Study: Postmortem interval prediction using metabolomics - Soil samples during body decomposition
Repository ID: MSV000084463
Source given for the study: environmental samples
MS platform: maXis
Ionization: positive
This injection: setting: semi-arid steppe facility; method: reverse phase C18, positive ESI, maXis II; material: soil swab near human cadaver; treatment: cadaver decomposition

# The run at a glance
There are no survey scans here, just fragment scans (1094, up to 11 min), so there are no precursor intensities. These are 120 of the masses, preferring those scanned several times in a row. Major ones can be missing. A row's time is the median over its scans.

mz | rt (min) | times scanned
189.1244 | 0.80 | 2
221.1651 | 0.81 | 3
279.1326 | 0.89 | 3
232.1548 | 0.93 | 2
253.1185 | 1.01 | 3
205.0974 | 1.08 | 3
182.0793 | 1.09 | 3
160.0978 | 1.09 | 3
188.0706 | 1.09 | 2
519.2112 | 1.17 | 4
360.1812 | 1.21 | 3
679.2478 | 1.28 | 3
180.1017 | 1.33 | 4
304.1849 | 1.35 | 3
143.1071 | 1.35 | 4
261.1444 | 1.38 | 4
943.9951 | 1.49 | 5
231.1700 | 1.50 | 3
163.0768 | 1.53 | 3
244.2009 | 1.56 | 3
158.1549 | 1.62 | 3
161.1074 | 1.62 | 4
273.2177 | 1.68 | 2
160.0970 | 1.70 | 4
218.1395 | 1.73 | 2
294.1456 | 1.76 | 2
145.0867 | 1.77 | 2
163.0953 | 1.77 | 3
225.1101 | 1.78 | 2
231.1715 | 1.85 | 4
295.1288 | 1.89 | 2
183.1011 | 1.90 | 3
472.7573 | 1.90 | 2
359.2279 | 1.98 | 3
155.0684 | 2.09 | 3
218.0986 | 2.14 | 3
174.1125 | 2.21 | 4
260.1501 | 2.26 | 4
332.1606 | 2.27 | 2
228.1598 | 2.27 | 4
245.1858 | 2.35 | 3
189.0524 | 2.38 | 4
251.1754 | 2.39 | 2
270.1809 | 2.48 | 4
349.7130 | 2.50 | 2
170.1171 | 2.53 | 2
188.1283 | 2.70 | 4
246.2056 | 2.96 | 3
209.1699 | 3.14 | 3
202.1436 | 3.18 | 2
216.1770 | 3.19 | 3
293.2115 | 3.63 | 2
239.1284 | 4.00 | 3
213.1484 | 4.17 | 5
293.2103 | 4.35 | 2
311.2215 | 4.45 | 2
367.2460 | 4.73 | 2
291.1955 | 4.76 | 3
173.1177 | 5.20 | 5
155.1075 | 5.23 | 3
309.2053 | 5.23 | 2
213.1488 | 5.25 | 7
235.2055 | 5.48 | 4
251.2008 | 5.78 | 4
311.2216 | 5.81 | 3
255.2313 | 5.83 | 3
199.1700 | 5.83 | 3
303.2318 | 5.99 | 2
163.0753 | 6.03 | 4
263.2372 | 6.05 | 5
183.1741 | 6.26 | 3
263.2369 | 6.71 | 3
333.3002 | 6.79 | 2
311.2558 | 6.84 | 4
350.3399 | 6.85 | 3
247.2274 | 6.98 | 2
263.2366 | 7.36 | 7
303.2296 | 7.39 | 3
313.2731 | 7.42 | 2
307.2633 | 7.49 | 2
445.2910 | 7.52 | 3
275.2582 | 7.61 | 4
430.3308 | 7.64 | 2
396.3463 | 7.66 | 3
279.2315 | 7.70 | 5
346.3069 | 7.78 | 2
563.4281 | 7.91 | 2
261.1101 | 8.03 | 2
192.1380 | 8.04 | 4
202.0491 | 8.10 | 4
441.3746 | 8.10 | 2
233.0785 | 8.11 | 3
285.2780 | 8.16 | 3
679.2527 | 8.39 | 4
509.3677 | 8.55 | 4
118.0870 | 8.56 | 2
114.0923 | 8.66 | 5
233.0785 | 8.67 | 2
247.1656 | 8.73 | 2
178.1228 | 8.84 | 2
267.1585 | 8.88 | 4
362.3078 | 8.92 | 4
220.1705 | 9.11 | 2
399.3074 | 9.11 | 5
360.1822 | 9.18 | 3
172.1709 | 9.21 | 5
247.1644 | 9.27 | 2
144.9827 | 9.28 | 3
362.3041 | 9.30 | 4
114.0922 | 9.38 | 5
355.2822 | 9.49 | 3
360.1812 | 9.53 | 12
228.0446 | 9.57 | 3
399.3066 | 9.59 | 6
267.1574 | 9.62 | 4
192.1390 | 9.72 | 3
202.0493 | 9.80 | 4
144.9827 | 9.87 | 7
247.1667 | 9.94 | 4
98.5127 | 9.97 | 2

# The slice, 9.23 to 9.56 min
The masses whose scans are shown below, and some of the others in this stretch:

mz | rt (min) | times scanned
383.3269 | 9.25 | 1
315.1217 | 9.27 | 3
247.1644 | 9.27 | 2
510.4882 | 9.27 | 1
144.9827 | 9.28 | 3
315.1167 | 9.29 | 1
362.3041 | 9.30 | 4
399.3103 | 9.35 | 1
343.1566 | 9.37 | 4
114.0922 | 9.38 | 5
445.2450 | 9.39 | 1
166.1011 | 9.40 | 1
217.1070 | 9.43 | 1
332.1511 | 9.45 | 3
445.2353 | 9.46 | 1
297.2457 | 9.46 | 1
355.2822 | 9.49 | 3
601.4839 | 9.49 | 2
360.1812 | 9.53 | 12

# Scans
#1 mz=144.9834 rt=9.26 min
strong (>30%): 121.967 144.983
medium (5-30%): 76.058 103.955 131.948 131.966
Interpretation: Composition C5H2N2NaS+; not identified further. A better scan would help confirm this. Some main peaks are unassigned, so the spectrum may be mixed.

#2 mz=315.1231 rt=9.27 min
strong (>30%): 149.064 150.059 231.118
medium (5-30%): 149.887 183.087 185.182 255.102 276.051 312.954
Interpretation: Ion formula probably C18H19O5+. A better scan would help confirm this. Some main peaks are unassigned, so the spectrum may be mixed.

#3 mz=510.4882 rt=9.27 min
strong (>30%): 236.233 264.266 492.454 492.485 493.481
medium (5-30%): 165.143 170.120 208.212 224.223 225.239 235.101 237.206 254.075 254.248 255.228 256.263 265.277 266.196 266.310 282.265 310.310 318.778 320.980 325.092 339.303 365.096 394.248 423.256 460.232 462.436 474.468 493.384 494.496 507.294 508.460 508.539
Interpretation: Composition C32H64NO3+; not identified further. Likely class: Sphingolipids.
Peak formulas, by exact mass:
  m/z 474.468 C32H60NO+ (loss of 2 H2O)
  m/z 310.310 C20H40NO+
  m/z 264.266 C18H34N+
  m/z 256.263 C16H34NO+
  m/z 254.248 C16H32NO+

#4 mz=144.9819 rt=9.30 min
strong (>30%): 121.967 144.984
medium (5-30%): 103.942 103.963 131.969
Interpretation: Composition C5H2N2NaS+; not identified further. A better scan would help confirm this. Some main peaks are unassigned, so the spectrum may be mixed.

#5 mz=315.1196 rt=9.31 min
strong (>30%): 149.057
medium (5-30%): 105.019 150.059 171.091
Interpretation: Ion formula probably C18H19O5+. A better scan would help confirm this. Some main peaks are unassigned, so the spectrum may be mixed.

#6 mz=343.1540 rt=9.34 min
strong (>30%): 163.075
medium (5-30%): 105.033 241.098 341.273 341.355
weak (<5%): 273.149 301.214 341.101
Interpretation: Likely Di(propylene glycol) dibenzoate, CC(COCC(C)OC(=O)c1ccccc1)OC(=O)c1ccccc1 (C20H22O5, [M+H]+).
Peak formulas, by exact mass:
  m/z 273.149 C17H21O3+ (loss of C3H2O2)
  m/z 163.075 C10H11O2+ (piece *CC(C)OC(=O)c1ccccc1)
  m/z 105.033 C7H5O+ benzoyl
Candidates for C20H22O5 [M+H]+, with the chance of each:
  Di(propylene glycol) dibenzoate, CC(COCC(C)OC(=O)c1ccccc1)OC(=O)c1ccccc1 0.71
  something else 0.29

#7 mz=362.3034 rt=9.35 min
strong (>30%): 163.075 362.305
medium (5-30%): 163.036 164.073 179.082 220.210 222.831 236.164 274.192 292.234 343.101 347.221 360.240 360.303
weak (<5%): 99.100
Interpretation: Ion formula probably C23H40NO2+.
Peak formulas, by exact mass:
  m/z 362.305 C23H40NO2+ precursor
  m/z 236.164 C14H22NO2+
  m/z 163.075 C10H11O2+

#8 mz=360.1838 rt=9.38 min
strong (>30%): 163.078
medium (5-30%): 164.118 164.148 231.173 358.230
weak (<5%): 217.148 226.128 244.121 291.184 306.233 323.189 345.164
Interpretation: Composition C20H26NO5+; not identified further. A better scan would help confirm this. Some main peaks are unassigned, so the spectrum may be mixed.

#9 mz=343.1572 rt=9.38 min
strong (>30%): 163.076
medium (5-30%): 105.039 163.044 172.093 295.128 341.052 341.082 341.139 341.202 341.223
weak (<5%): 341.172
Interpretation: Likely Di(propylene glycol) dibenzoate, CC(COCC(C)OC(=O)c1ccccc1)OC(=O)c1ccccc1 (C20H22O5, [M+H]+). A better scan would help confirm this.
Peak formulas, by exact mass:
  m/z 163.076 C10H11O2+ (piece *CC(C)OC(=O)c1ccccc1)
Candidates for C20H22O5 [M+H]+, with the chance of each:
  Di(propylene glycol) dibenzoate, CC(COCC(C)OC(=O)c1ccccc1)OC(=O)c1ccccc1 0.74
  3-(3-benzoyloxypropoxy)propyl benzoate, O=C(OCCCOCCCOC(=O)c1ccccc1)c1ccccc1 0.07
  2-(2-benzoyloxypropoxy)propyl benzoate, CC(COC(=O)c1ccccc1)OCC(C)OC(=O)c1ccccc1 0.04
  something else 0.15

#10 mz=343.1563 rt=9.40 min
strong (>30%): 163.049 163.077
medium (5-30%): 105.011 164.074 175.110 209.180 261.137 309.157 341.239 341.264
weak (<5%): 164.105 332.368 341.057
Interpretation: Ion formula probably C20H23O5+. A better scan would help confirm this. Some main peaks are unassigned, so the spectrum may be mixed.

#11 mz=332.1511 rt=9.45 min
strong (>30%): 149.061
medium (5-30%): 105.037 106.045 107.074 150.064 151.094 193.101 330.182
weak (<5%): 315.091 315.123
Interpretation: C18H22NO5+; most likely C18H18O5 as [M+NH4]+. No structure assigned. A better scan would help confirm this.
Peak formulas, by exact mass:
  m/z 315.123 C18H19O5+ (loss of NH3)
  m/z 193.101 C15H13+
  m/z 149.061 C9H9O2+
Candidates for C18H18O5 [M+NH4]+, with the chance of each:
  Diethylene glycol dibenzoate, O=C(OCCOCCOC(=O)c1ccccc1)c1ccccc1 0.32
  something else 0.68

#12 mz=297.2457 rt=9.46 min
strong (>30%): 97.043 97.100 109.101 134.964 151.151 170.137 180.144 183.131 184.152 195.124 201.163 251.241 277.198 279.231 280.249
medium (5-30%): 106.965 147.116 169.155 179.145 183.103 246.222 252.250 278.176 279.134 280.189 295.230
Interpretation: Mass differences fit CH2O2 to 251.241. Small ions: 97.100 C7H13+. No formula scored well. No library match.

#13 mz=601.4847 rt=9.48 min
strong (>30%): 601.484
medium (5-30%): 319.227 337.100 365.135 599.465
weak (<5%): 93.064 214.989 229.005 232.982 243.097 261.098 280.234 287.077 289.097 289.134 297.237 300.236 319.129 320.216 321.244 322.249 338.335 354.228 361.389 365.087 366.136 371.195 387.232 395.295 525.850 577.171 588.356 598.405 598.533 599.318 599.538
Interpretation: Ion formula probably C36H66NaO5+. Another ion of the same compound would help confirm this.

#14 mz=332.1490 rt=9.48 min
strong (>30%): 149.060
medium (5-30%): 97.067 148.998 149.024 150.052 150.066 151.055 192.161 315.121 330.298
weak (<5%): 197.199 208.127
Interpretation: C18H22NO5+; most likely C18H18O5 as [M+NH4]+. No structure assigned.
Peak formulas, by exact mass:
  m/z 315.121 C18H19O5+ (loss of NH3)
  m/z 151.055 C12H7+
  m/z 149.060 C9H9O2+
  m/z 149.024 C8H5O3+
Candidates for C18H18O5 [M+NH4]+, with the chance of each:
  Diethylene glycol dibenzoate, O=C(OCCOCCOC(=O)c1ccccc1)c1ccccc1 0.38
  something else 0.62

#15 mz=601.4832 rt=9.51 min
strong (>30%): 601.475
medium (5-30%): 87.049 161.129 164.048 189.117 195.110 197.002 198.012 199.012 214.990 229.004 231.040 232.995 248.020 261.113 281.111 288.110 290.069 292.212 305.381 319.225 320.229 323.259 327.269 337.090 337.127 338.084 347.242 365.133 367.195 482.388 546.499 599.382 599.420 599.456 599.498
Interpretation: Ion formula probably C36H66NaO5+. Another ion of the same compound would help confirm this.

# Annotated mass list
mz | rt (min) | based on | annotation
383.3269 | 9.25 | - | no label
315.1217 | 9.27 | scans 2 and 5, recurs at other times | tentatively C18H19O5+ (the spectrum may be mixed) (perhaps background, or a peak's tail)
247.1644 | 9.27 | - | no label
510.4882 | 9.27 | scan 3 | C32H64NO3+
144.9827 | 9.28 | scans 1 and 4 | probably C5H2N2NaS+ (the spectrum may be mixed)
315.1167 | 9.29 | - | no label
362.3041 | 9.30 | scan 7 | tentatively C23H40NO2+
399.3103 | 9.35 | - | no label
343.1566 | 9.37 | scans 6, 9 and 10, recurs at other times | likely Di(propylene glycol) dibenzoate, C20H22O5 [M+H]+, usually a lab contaminant (perhaps background, or a peak's tail)
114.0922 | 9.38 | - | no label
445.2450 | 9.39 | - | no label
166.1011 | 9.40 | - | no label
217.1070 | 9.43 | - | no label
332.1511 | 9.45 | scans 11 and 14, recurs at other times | probably C18H18O5 [M+NH4]+ (perhaps background, or a peak's tail)
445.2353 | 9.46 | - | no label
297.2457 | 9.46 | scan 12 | no label
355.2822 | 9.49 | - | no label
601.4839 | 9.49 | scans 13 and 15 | tentatively C36H66NaO5+
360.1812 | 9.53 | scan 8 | probably C20H26NO5+ (the spectrum may be mixed)